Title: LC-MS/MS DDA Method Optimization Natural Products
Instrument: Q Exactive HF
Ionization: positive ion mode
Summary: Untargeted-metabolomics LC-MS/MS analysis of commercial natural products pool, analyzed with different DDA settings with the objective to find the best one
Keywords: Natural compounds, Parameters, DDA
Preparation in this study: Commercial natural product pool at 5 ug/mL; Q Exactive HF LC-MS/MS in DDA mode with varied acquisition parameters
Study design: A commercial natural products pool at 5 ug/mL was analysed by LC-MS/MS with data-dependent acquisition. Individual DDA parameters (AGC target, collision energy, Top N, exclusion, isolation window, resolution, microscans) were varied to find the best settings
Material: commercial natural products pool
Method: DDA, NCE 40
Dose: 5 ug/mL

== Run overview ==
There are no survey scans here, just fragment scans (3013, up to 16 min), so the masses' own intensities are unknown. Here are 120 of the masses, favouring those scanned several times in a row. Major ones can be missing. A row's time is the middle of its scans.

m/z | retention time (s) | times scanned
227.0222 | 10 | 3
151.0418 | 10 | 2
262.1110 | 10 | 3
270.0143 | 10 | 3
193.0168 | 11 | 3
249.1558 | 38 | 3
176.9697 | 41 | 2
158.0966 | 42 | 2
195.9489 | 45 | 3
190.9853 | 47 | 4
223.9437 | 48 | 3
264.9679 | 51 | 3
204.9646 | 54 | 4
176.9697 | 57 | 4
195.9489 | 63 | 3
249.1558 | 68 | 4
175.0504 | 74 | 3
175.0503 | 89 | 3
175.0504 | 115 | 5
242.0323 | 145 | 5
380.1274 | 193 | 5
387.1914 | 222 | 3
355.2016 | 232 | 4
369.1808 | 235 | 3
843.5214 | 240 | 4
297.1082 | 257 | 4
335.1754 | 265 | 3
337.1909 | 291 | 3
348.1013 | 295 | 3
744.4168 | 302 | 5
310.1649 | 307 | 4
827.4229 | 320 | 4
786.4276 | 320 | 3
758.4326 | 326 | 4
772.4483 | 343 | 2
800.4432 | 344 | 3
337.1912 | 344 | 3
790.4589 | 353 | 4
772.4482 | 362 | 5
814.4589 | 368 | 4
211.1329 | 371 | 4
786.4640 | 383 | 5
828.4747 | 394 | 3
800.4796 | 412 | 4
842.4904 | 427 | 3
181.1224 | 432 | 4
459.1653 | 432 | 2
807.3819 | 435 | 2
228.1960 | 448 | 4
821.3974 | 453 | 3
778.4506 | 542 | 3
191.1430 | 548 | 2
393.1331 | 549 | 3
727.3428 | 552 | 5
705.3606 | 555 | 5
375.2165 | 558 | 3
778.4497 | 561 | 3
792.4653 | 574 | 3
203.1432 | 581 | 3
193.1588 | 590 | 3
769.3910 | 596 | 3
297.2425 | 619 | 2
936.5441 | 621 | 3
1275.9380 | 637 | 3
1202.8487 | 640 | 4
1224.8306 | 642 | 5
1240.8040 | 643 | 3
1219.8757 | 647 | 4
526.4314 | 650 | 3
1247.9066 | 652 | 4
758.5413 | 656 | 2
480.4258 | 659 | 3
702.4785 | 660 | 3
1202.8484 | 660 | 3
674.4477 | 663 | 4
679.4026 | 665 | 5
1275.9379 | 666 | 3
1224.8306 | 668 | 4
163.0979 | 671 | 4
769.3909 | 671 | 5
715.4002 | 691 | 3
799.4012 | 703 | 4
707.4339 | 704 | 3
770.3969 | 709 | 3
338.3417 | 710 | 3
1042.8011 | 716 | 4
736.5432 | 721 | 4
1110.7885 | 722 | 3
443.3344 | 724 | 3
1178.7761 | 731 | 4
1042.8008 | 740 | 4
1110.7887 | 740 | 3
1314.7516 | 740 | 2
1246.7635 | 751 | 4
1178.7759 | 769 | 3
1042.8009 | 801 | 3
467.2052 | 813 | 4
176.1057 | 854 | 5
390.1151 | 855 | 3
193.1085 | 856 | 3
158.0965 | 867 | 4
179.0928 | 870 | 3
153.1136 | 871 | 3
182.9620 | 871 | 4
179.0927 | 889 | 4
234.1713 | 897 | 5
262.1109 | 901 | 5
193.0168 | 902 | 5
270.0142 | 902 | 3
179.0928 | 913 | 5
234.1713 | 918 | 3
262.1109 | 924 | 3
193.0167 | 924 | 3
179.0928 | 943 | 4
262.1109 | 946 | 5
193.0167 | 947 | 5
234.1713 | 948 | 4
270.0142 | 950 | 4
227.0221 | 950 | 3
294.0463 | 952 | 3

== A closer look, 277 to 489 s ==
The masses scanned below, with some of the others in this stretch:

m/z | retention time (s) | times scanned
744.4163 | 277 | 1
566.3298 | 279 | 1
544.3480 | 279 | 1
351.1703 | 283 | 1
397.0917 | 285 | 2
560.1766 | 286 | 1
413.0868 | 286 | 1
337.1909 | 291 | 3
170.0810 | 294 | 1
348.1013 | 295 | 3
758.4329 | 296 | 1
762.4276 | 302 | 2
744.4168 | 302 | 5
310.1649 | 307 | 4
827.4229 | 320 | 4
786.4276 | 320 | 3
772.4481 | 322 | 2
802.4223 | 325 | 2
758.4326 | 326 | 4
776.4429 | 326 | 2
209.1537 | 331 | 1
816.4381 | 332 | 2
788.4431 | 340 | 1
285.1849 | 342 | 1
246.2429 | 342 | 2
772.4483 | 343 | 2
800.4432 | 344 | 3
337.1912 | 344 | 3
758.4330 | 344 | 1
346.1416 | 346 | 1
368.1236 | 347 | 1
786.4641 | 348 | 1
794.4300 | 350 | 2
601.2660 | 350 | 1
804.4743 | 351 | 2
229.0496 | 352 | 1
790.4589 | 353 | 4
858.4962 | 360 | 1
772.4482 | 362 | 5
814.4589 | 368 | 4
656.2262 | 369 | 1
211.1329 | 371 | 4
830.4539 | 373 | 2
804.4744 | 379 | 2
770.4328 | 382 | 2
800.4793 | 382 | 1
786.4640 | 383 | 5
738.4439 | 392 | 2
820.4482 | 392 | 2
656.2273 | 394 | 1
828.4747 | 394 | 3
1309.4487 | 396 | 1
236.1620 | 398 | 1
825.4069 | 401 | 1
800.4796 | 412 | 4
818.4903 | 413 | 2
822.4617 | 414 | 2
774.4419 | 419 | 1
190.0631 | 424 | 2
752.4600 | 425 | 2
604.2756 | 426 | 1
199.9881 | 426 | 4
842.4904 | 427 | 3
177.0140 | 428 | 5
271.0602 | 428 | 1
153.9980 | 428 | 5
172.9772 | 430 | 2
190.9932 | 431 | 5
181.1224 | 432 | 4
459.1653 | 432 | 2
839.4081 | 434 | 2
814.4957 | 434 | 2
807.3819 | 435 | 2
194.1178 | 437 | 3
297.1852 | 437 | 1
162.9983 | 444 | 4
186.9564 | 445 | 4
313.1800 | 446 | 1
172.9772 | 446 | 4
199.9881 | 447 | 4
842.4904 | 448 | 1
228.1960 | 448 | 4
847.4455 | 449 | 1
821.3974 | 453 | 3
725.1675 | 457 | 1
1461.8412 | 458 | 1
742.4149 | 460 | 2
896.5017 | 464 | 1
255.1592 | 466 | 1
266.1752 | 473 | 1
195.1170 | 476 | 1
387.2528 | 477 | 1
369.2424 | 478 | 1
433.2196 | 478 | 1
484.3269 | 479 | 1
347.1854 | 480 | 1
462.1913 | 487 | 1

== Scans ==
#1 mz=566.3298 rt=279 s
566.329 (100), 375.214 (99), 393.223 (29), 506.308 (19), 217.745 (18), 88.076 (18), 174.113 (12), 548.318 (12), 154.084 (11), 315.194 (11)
Ion C28H49NNaO9+, likely [M+Na]+ of C28H49NO9; structure open.
Peak assignments: 88.076: C4H10NO+ | 154.084: C6H13NNaO2+ | 174.113: C8H16NO3+ | 315.194: C18H28NaO3+ | 375.214: C20H32NaO5+ | 506.308: C26H45NNaO7+ | 566.329: C28H49NNaO9+ precursor

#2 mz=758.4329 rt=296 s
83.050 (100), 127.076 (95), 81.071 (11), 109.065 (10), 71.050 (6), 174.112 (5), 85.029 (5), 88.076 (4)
The ion is C38H64NO14+.
Peak assignments: 71.050: C4H7O+ | 81.071: C6H9+ | 83.050: C5H7O+ | 85.029: C4H5O2+ | 88.076: C4H10NO+ | 109.065: C7H9O+ | 127.076: C7H11O2+ | 174.112: C8H16NO3+

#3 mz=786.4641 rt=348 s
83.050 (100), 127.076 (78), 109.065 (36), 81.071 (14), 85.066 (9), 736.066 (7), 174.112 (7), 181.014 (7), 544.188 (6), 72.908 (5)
The ion is C40H68NO14+.
Peak assignments: 81.071: C6H9+ | 83.050: C5H7O+ | 85.066: C5H9O+ | 109.065: C7H9O+ | 127.076: C7H11O2+ | 174.112: C8H16NO3+ | 181.014: C8H5O5+

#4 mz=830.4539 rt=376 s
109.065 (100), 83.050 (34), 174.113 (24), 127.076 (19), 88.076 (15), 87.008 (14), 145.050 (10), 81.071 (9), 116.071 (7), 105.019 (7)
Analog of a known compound (COC1C(O)CC(=O)OC(C)C=CC=CCC(=O)C(C)CC(CC=O)C1OC1OC(C)C(OC2CC(C)(O)C(OC(=O)CC(C)C)C(C)O2)C(N(C)C)C1O); mass difference +46.0055, +CH2O2. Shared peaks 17, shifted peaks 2. Ion C41H68NO16+, neutral C41H67NO16. The formula is firmer than the structure.
Peak assignments: 81.071: C6H9+ | 83.050: C5H7O+ | 88.076: C4H10NO+ | 109.065: C7H9O+ | 116.071: C5H10NO2+ | 127.076: C7H11O2+ | 174.113: C8H16NO3+

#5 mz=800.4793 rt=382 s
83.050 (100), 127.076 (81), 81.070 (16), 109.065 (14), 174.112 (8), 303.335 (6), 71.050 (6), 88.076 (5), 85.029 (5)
The ion is C41H70NO14+.
Peak assignments: 71.050: C4H7O+ | 81.070: C6H9+ | 83.050: C5H7O+ | 85.029: C4H5O2+ | 88.076: C4H10NO+ | 109.065: C7H9O+ | 127.076: C7H11O2+ | 174.112: C8H16NO3+

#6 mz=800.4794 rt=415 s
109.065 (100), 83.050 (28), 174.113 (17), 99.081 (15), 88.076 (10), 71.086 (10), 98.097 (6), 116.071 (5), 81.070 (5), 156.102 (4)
The ion is C41H70NO14+. Likely class: Fatty Acyls.
Peak assignments: 71.086: C5H11+ | 81.070: C6H9+ | 83.050: C5H7O+ | 88.076: C4H10NO+ | 98.097: C6H12N+ | 99.081: C6H11O+ | 109.065: C7H9O+ | 116.071: C5H10NO2+ | 156.102: C8H14NO2+ | 174.113: C8H16NO3+

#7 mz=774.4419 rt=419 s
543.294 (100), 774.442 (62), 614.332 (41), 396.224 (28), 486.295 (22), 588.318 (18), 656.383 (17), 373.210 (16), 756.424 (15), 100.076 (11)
Ion C41H61N5NaO8+, likely [M+Na]+ of C41H61N5O8; structure open.
Peak assignments: 100.076: C5H10NO+ | 373.210: C19H30N2NaO4+ | 396.224: C18H30N5O5+ | 614.332: C33H45N5NaO5+ | 774.442: C41H61N5NaO8+ precursor

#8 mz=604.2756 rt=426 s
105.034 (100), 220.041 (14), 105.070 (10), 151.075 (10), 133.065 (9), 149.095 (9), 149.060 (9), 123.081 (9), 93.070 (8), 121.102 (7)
Tentative: Baccatin III (C31H38O11, [M+NH4]+), C1(O)CC2(O)C(OC(=O)c3ccccc3)C3C4(OC(C)=O)COC4CC(O)C3(C)C(=O)C(OC(C)=O)=C(C1C)C2(C)C, or a close isomer.
Peak assignments: 93.070: C7H9+ | 105.034: C7H5O+ | 105.070: C8H9+ | 121.102: C9H13+ | 123.081: C8H11O+ | 133.065: C9H9O+ | 149.060: C9H9O2+ | 149.095: C10H13O+ | 151.075: C9H11O2+

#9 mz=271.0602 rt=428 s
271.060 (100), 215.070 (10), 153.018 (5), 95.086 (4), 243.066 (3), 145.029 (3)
The ion is C15H11O5+.
Peak assignments: 145.029: C9H5O2+ | 153.018: C7H5O4+ | 215.070: C13H11O3+ | 243.066: C14H11O4+ | 271.060: C15H11O5+ precursor

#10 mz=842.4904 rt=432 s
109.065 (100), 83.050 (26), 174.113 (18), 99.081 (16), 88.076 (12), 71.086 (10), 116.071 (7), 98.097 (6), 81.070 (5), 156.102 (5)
[M+H]+ of C43H71NO15; a weak lead is CCCCCC(=O)OC1C(C)OC(OC2C(C)OC(OC3C(CC=O)CC(C)C(O)C=CC=CCC(C)OC(=O)CC(OC(C)=O)C3OC)C(O)C2N(C)C)CC1(C)O or something close to it.
Ranked candidates for C43H71NO15 [M+H]+: CCCCCC(=O)OC1C(C)OC(OC2C(C)OC(OC3C(CC=O)CC(C)C(O)C=CC=CCC(C)OC(=O)CC(OC(C)=O)C3OC)C(O)C2N(C)C)CC1(C)O: 16% | COC1C(OC(C)=O)CC(=O)OC(C)CC=CC=CC(O)C(C)CC(CC=O)C1OC1OC(C)C(OC2CC(C)(O)C(OC(=O)CCC(C)C)C(C)O2)C(N(C)C)C1O: 10% | CCC(=O)OC1CC(=O)OC(C)CC=CC=CC(O)C(C)CC(CC=O)C(OC2OC(C)C(OC3CC(C)(O)C(OC(=O)CC(C)C)C(C)O3)C(N(C)C)C2O)C1OC: 3% | none of these: 71%
Peak assignments: 71.086: C5H11+ | 81.070: C6H9+ | 83.050: C5H7O+ | 88.076: C4H10NO+ | 98.097: C6H12N+ | 99.081: C6H11O+ | 109.065: C7H9O+ | 116.071: C5H10NO2+ | 156.102: C8H14NO2+ | 174.113: C8H16NO3+

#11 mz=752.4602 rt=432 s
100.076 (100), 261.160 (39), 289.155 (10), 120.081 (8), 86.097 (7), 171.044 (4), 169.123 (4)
Ion formula probably C41H62N5O8+.
Peak assignments: 86.097: C5H12N+ | 100.076: C5H10NO+ | 120.081: C8H10N+ | 169.123: C10H17O2+ | 171.044: C11H7O2+ | 261.160: C15H21N2O2+ | 289.155: C16H21N2O3+

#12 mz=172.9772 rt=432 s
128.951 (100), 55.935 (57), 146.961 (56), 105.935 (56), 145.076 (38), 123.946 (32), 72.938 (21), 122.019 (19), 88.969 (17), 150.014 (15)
Reads as inorganic or metal-containing ion.

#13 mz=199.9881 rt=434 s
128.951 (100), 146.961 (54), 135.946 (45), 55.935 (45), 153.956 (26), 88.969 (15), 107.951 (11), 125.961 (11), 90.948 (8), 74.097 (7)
Reads as inorganic or metal-containing ion.

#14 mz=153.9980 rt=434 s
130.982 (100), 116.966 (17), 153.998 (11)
Reads as inorganic or metal-containing ion.

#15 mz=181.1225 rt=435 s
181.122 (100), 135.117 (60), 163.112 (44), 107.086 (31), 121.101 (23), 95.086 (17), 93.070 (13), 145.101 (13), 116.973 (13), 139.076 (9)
Likely Dihydroactinidiolide, CC1(C)CCCC2(C)OC(=O)C=C12 (C11H16O2, [M+H]+).
Ranked candidates for C11H16O2 [M+H]+: Dihydroactinidiolide, CC1(C)CCCC2(C)OC(=O)C=C12: 82% | none of these: 18%
Peak assignments: 93.070: C7H9+ | 95.086: C7H11+ | 107.086: C8H11+ | 121.101: C9H13+ | 135.117: C10H15+ | 139.076: C8H11O2+ | 145.101: C11H13+ | 163.112: C11H15O+ | 181.122: C11H17O2+ precursor

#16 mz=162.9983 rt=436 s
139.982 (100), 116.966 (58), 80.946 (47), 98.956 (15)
Reads as inorganic or metal-containing ion.

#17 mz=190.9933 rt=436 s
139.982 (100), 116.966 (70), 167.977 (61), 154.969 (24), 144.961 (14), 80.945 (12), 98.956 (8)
Reads as inorganic or metal-containing ion.

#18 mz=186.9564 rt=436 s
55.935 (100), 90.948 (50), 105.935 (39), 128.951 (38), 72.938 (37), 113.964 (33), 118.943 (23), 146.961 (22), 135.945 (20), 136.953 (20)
Reads as inorganic or metal-containing ion.

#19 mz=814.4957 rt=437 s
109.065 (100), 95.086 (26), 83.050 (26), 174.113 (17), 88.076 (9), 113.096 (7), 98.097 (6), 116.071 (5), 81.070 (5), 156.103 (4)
The ion is C42H72NO14+.
Peak assignments: 81.070: C6H9+ | 83.050: C5H7O+ | 88.076: C4H10NO+ | 95.086: C7H11+ | 98.097: C6H12N+ | 109.065: C7H9O+ | 113.096: C7H13O+ | 116.071: C5H10NO2+ | 156.103: C8H14NO2+ | 174.113: C8H16NO3+

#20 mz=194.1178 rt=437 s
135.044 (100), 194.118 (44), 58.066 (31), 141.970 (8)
Tentatively (4-carboxyphenyl)methyl-trimethylazanium, C[N+](C)(C)Cc1ccc(C(=O)O)cc1 (C11H16NO2, [M]+).
Ranked candidates for C11H16NO2 [M]+: (4-carboxyphenyl)methyl-trimethylazanium, C[N+](C)(C)Cc1ccc(C(=O)O)cc1: 56% | (3-carboxyphenyl)methyl-trimethylazanium, C[N+](C)(C)Cc1cccc(C(=O)O)c1: 6% | none of these: 38%
Peak assignments: 58.066: C3H8N+ | 135.044: C8H7O2+ | 194.118: C11H16NO2+ precursor

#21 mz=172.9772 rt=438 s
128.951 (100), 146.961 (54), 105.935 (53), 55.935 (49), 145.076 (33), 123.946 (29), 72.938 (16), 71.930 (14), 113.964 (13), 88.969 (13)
Reads as inorganic or metal-containing ion.

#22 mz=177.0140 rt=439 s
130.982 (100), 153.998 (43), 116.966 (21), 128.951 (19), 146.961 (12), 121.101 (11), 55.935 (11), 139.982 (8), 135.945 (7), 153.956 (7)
Reads as inorganic or metal-containing ion. A better scan would help confirm this.

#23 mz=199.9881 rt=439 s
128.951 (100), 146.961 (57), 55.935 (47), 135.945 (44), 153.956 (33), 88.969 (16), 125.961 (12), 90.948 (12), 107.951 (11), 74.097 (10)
Reads as inorganic or metal-containing ion.

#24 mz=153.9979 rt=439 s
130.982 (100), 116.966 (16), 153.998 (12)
Reads as inorganic or metal-containing ion.

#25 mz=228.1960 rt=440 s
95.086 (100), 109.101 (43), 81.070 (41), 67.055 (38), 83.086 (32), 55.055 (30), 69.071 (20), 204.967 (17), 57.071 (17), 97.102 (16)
Ion C13H26NO2+, likely [M+NH4]+ of C13H22O2; structure open.
Peak assignments: 55.055: C4H7+ | 57.071: C4H9+ | 67.055: C5H7+ | 69.071: C5H9+ | 81.070: C6H9+ | 83.086: C6H11+ | 95.086: C7H11+ | 97.102: C7H13+ | 109.101: C8H13+

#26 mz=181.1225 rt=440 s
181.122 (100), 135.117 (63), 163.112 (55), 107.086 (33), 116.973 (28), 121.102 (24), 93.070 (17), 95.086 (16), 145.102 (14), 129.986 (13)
Likely Dihydroactinidiolide, CC1(C)CCCC2(C)OC(=O)C=C12 (C11H16O2, [M+H]+).
Ranked candidates for C11H16O2 [M+H]+: Dihydroactinidiolide, CC1(C)CCCC2(C)OC(=O)C=C12: 81% | none of these: 19%
Peak assignments: 93.070: C7H9+ | 95.086: C7H11+ | 107.086: C8H11+ | 121.102: C9H13+ | 135.117: C10H15+ | 145.102: C11H13+ | 163.112: C11H15O+ | 181.122: C11H17O2+ precursor

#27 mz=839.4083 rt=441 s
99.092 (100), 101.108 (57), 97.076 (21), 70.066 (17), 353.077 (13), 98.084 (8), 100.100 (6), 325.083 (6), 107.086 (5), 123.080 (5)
Ion C43H59N4O13+, likely [M+H]+ of C43H58N4O13; structure open.
Ranked candidates for C43H58N4O13 [M+H]+: COC1C=COC2(C)Oc3c(C)c(O)c4c(O)c(c(C=NN5CCN(C)CC5)c(O)c4c3C2=O)NC(=O)C(C)=CC=CC(C)(O)C(O)C(C)C(O)C(C)C(OC(C)=O)C1C: 9% | COC1C=COC2(C)Oc3c(C)c(O)c4c(O)c(c(C=NN5CCN(C)CC5)c(O)c4c3C2=O)NC(=O)C2(C)OC2C=CC(C)C(O)C(C)C(O)C(C)C(OC(C)=O)C1C: 7% | COC1C=COC2(C)Oc3c(C)c(O)c4c(O)c(c(C=NN5CCN(C)CC5)c(O)c4c3C2=O)NC(=O)C(C)=CC2OC2C(C)C(O)C(C)C(O)C(C)C(OC(C)=O)C1C: 6% | COC1C=COC2(C)Oc3c(C)c(O)c4c(O)c(c(C=NN5CCN(C)CC5)c(O)c4c3C2=O)NC(=O)C(C)=CC=CC(CO)C(O)C(C)C(O)C(C)C(OC(C)=O)C1C: 5% | COC1C=COC2(C)Oc3c(C)c(O)c4c(O)c(c(C=NN5CCN(C)CC5)c(O)c4c3C2=O)NC(=O)C(C)=CC=CC(C)C(O)C(C)C(O)C(C)C(OC(C)=O)C1(C)O: 5% | none of these: 68%
Peak assignments: 70.066: C4H8N+ | 97.076: C5H9N2+ | 99.092: C5H11N2+ | 101.108: C5H13N2+ | 107.086: C8H11+ | 123.080: C8H11O+ | 325.083: C17H13N2O5+ | 353.077: C18H13N2O6+

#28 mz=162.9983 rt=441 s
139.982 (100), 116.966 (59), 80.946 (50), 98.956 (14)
Reads as inorganic or metal-containing ion.

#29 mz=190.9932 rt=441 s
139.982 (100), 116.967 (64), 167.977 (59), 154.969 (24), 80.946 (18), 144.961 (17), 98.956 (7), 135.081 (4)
Reads as inorganic or metal-containing ion.

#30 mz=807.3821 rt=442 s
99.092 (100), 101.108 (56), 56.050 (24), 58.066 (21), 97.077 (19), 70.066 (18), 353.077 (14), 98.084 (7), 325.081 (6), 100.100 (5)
Ion C42H55N4O12+, likely [M+H]+ of C42H54N4O12; structure open. Likely class: Naphthofurans.
Ranked candidates for C42H54N4O12 [M+H]+: CC(=O)OC1C(C)C(O)C=COC2(C)Oc3c(C)c(O)c4c(c3C2=O)C(=O)C(C=NN2CCN(C)CC2)=C(NC(=O)C(C)=CC=CC(C)C(O)C(C)C(O)C1C)C4=O (in silico): 9% | COC1C=COC2(C)Oc3c4c(O)c5c(O)c(c(C=NN6CCN(C)CC6)c(O)c5c3C2=O)NC(=O)C(C)=CC=CC(C)C(O)C(C)C(O)C(C)C(OC(C)=O)C41C: 6% | COC1C=COC2(C)Oc3c(C)c(O)c4c(c3C2=O)C(=O)c2c(NN3CCN(C)CC3)c(c(=O)[nH]c2=C4O)=CC=CC(C)C(O)C(C)C(O)C(C)C(OC(C)=O)C1C: 4% | none of these: 81%
Peak assignments: 56.050: C3H6N+ | 58.066: C3H8N+ | 70.066: C4H8N+ | 97.077: C5H9N2+ | 99.092: C5H11N2+ | 101.108: C5H13N2+ | 353.077: C18H13N2O6+

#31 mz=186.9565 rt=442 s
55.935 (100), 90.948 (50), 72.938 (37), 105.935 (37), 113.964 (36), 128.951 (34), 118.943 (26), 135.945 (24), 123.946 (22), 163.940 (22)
Reads as inorganic or metal-containing ion.

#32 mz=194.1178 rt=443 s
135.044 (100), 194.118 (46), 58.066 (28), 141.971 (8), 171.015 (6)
Tentatively (4-carboxyphenyl)methyl-trimethylazanium, C[N+](C)(C)Cc1ccc(C(=O)O)cc1 (C11H16NO2, [M]+).
Ranked candidates for C11H16NO2 [M]+: (4-carboxyphenyl)methyl-trimethylazanium, C[N+](C)(C)Cc1ccc(C(=O)O)cc1: 56% | (3-carboxyphenyl)methyl-trimethylazanium, C[N+](C)(C)Cc1cccc(C(=O)O)c1: 6% | none of these: 38%
Peak assignments: 58.066: C3H8N+ | 135.044: C8H7O2+ | 194.118: C11H16NO2+ precursor

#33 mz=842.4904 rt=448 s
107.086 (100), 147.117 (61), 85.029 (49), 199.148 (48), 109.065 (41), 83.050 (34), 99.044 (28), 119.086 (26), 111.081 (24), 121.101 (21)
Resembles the [M+NH4]+ spectrum of a known compound (CC1CCC2(C(=O)O)CCC3(C(=O)O)C(=CCC4C5(C)CCC(OC6OC(C)C(OC7OC(CO)C(O)C(O)C7O)C(O)C6O)C(C)(C)C5CCC43C)C2C1C, m/z 812.4791); the precursor differs by +CH2O. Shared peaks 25, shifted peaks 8. So [M+NH4]+ of C43H68O15. The link is tentative.
Peak assignments: 83.050: C5H7O+ | 85.029: C4H5O2+ | 99.044: C5H7O2+ | 107.086: C8H11+ | 109.065: C7H9O+ | 111.081: C7H11O+ | 119.086: C9H11+ | 121.101: C9H13+ | 147.117: C11H15+ | 199.148: C15H19+

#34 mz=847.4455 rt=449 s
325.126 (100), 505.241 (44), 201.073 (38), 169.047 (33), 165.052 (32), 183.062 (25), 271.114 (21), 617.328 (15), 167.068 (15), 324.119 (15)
Appears at about the same time as scan 33, and the two masses fit one molecule, C43H68O15, as [M+NH4]+ there and [M+Na]+ here. [M+Na]+ of C43H68O15; a weak lead is CCC1C=C(C)C(O)CC=CC=C(COC2OC(C)C(O)C(O)C2OC)C(=O)OC(C(C)O)CC=C(C)C=C(C)C1OC1OC(C)(C)C(OC(=O)C(C)C)C(O)C1O or something close to it.
Peak assignments: 165.052: C7H10NaO3+ | 167.068: C7H12NaO3+ | 169.047: C6H10NaO4+ | 183.062: C7H12NaO4+ | 201.073: C7H14NaO5+ | 324.119: C14H21NaO7+• | 325.126: C14H22NaO7+ | 505.241: C25H38NaO9+

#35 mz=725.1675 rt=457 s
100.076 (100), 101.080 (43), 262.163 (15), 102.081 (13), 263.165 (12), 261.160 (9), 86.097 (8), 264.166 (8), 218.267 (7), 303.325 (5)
Small ions: 100.076 C5H10NO+, 86.097 C5H12N+.

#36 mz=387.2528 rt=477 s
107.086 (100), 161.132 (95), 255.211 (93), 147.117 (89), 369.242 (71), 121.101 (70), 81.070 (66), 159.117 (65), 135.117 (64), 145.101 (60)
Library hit: Bufalin; C24H34O4; [M+H]+; CC12CCC(O)CC1CCC1C2CCC2(C)C(c3ccc(=O)oc3)CCC12O. No standard was run, so an isomer is possible.
Peak assignments: 81.070: C6H9+ | 107.086: C8H11+ | 121.101: C9H13+ | 135.117: C10H15+ | 145.101: C11H13+ | 147.117: C11H15+ | 159.117: C12H15+ | 161.132: C12H17+ | 255.211: C19H27+ | 369.242: C24H33O3+

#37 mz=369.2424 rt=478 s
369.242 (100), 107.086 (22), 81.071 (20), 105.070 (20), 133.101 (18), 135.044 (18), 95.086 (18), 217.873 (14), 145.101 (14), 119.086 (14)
Elutes with scan 36, and the two masses fit one molecule, C24H34O4, as [M+H]+ there and [M+H-H2O]+ here. That would make the ion C24H33O3+.
Peak assignments: 81.071: C6H9+ | 95.086: C7H11+ | 105.070: C8H9+ | 107.086: C8H11+ | 119.086: C9H11+ | 133.101: C10H13+ | 135.044: C8H7O2+ | 145.101: C11H13+ | 369.242: C24H33O3+ precursor

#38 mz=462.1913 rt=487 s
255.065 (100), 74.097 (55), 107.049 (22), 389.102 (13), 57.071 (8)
Formula C27H27NO6 ([M+H]+), rings plus double bonds: 15. No structure assigned.
Peak assignments: 57.071: C4H9+ | 74.097: C4H12N+ | 107.049: C7H7O+ | 255.065: C15H11O4+ | 389.102: C23H17O6+

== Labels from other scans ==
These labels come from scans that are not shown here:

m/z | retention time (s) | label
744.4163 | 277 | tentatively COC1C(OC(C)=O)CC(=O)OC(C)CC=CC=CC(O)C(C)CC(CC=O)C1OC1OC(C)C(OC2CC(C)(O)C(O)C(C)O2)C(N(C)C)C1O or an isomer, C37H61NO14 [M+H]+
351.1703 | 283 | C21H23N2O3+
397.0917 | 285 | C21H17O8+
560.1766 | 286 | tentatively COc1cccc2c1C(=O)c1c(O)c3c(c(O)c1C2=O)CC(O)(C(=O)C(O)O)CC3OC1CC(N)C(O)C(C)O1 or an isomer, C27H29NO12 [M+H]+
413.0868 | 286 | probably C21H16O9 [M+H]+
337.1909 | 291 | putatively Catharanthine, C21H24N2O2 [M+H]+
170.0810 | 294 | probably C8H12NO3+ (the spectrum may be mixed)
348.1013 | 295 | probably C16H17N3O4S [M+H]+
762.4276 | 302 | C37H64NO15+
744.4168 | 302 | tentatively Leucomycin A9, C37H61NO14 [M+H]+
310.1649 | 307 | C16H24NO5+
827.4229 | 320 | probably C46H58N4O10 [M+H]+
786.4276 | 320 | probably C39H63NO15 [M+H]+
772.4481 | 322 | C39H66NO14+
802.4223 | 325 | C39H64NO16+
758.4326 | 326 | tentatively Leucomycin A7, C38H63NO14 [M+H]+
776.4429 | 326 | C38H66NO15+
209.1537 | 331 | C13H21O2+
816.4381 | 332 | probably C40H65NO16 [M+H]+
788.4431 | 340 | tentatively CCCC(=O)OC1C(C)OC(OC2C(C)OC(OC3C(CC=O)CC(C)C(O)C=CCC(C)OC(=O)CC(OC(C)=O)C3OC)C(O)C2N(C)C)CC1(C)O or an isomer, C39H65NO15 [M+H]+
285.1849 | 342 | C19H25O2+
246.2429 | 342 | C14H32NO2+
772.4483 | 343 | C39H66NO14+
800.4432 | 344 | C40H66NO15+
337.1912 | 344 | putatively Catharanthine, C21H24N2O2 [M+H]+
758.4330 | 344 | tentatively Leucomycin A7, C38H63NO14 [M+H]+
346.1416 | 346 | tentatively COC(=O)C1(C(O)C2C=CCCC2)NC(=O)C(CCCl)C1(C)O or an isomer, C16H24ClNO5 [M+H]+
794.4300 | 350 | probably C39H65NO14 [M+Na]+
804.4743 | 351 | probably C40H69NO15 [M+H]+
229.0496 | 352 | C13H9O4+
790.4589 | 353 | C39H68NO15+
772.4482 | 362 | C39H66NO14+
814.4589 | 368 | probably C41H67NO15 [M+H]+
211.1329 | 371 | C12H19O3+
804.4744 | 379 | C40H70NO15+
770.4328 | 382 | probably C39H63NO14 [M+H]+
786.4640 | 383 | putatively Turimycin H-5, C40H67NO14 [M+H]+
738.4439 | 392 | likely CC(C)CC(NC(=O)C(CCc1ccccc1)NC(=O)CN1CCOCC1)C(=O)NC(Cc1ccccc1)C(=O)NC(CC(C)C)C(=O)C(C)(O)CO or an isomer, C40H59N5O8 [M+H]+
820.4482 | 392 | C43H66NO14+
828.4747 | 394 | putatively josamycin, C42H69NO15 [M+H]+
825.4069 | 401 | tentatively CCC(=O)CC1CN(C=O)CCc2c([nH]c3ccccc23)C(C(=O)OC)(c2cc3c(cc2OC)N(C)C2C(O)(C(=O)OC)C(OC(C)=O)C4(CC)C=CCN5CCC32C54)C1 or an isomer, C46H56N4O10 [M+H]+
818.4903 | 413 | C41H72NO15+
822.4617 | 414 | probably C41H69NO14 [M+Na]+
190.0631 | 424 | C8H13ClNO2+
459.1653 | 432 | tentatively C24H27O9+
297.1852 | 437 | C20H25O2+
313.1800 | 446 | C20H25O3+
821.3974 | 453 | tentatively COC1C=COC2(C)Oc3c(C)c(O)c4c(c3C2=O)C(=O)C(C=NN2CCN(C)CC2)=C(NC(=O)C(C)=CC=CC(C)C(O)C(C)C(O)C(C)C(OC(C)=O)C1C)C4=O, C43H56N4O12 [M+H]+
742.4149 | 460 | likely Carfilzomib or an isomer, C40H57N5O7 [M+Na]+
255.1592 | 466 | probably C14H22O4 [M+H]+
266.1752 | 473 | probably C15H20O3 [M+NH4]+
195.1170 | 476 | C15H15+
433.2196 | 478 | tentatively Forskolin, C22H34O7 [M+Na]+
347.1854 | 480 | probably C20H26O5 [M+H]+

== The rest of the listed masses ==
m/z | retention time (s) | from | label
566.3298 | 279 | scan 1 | probably C28H49NO9 [M+Na]+
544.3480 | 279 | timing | probably [M+H]+ of the molecule that gives 566.3298 (C28H49NO9)
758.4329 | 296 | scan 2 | C38H64NO14+
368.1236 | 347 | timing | probably [M+Na]+ of the molecule that gives 346.1416 (tentatively COC(=O)C1(C(O)C2C=CCCC2)NC(=O)C(CCCl)C1(C)O or an isomer)
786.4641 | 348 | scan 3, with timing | probably [M+H-H2O]+ of the molecule that gives 804.4743 (C40H69NO15)
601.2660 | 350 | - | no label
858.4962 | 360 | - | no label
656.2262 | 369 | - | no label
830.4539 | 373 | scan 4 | C41H68NO16+
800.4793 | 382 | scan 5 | C41H70NO14+
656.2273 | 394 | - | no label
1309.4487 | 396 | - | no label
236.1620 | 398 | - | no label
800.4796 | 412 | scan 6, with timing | probably [M+H]+ of the molecule that gives 822.4617 (C41H69NO14)
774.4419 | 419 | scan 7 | probably C41H61N5O8 [M+Na]+
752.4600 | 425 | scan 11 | tentatively C41H62N5O8+
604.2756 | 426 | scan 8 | tentatively Baccatin III or an isomer, C31H38O11 [M+NH4]+
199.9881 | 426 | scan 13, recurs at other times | probably an inorganic or metal-containing ion (perhaps background, or a peak's tail)
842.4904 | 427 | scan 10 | tentatively CCCCCC(=O)OC1C(C)OC(OC2C(C)OC(OC3C(CC=O)CC(C)C(O)C=CC=CCC(C)OC(=O)CC(OC(C)=O)C3OC)C(O)C2N(C)C)CC1(C)O or an isomer, C43H71NO15 [M+H]+
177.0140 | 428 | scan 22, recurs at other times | probably an inorganic or metal-containing ion (perhaps background, or a peak's tail)
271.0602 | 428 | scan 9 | C15H11O5+
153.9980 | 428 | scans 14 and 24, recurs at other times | probably an inorganic or metal-containing ion (perhaps background, or a peak's tail)
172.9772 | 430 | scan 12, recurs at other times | probably an inorganic or metal-containing ion (perhaps background, or a peak's tail)
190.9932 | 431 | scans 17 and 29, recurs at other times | probably an inorganic or metal-containing ion (perhaps background, or a peak's tail)
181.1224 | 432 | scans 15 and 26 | likely Dihydroactinidiolide, C11H16O2 [M+H]+
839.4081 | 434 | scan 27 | probably C43H58N4O13 [M+H]+
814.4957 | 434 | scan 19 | C42H72NO14+
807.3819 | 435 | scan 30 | probably C42H54N4O12 [M+H]+
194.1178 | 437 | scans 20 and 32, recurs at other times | tentatively (4-carboxyphenyl)methyl-trimethylazanium, C11H16NO2 [M]+, usually a lab contaminant (perhaps background, or a peak's tail)
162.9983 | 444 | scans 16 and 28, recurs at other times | probably an inorganic or metal-containing ion (perhaps background, or a peak's tail)
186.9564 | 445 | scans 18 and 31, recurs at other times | probably an inorganic or metal-containing ion (perhaps background, or a peak's tail)
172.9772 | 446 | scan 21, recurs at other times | probably an inorganic or metal-containing ion (perhaps background, or a peak's tail)
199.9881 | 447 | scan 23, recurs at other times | probably an inorganic or metal-containing ion (perhaps background, or a peak's tail)
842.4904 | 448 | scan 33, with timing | probably [M+NH4]+ of the molecule that gives 847.4455 (C43H68O15)
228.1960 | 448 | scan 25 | probably C13H22O2 [M+NH4]+
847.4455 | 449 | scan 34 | tentatively CCC1C=C(C)C(O)CC=CC=C(COC2OC(C)C(O)C(O)C2OC)C(=O)OC(C(C)O)CC=C(C)C=C(C)C1OC1OC(C)(C)C(OC(=O)C(C)C)C(O)C1O or an isomer, C43H68O15 [M+Na]+
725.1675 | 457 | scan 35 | no label
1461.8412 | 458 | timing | probably [2M+Na]+ of the molecule that gives 742.4149 (likely Carfilzomib or an isomer)
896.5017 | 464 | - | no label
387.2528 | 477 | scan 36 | putatively Bufalin, C24H34O4 [M+H]+
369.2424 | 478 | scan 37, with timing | probably [M+H-H2O]+ of the molecule that gives 387.2528 (putatively Bufalin)
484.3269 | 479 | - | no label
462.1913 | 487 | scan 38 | probably C27H27NO6 [M+H]+

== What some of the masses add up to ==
- At 279 s, 2 masses probably come from one molecule, C28H49NO9: 566.3298 [M+Na]+ and 544.3480 [M+H]+.
- At 346 s, 2 masses probably come from one molecule, tentatively COC(=O)C1(C(O)C2C=CCCC2)NC(=O)C(CCCl)C1(C)O or an isomer (C16H24ClNO5): 346.1416 [M+H]+ and 368.1236 [M+Na]+.
- At 351 s, 2 masses probably come from one molecule, C40H69NO15: 804.4743 [M+H]+ and 786.4641 [M+H-H2O]+.
- At 414 s, 2 masses probably come from one molecule, C41H69NO14: 822.4617 [M+Na]+ and 800.4796 [M+H]+.
- At 449 s, 2 masses probably come from one molecule, tentatively CCC1C=C(C)C(O)CC=CC=C(COC2OC(C)C(O)C(O)C2OC)C(=O)OC(C(C)O)CC=C(C)C=C(C)C1OC1OC(C)(C)C(OC(=O)C(C)C)C(O)C1O or an isomer (C43H68O15): 847.4455 [M+Na]+ and 842.4904 [M+NH4]+.
- At 460 s, 2 masses probably come from one molecule, likely Carfilzomib or an isomer (C40H57N5O7): 742.4149 [M+Na]+ and 1461.8412 [2M+Na]+.
- At 477 s, 2 masses probably come from one molecule, putatively Bufalin (C24H34O4): 387.2528 [M+H]+ and 369.2424 [M+H-H2O]+.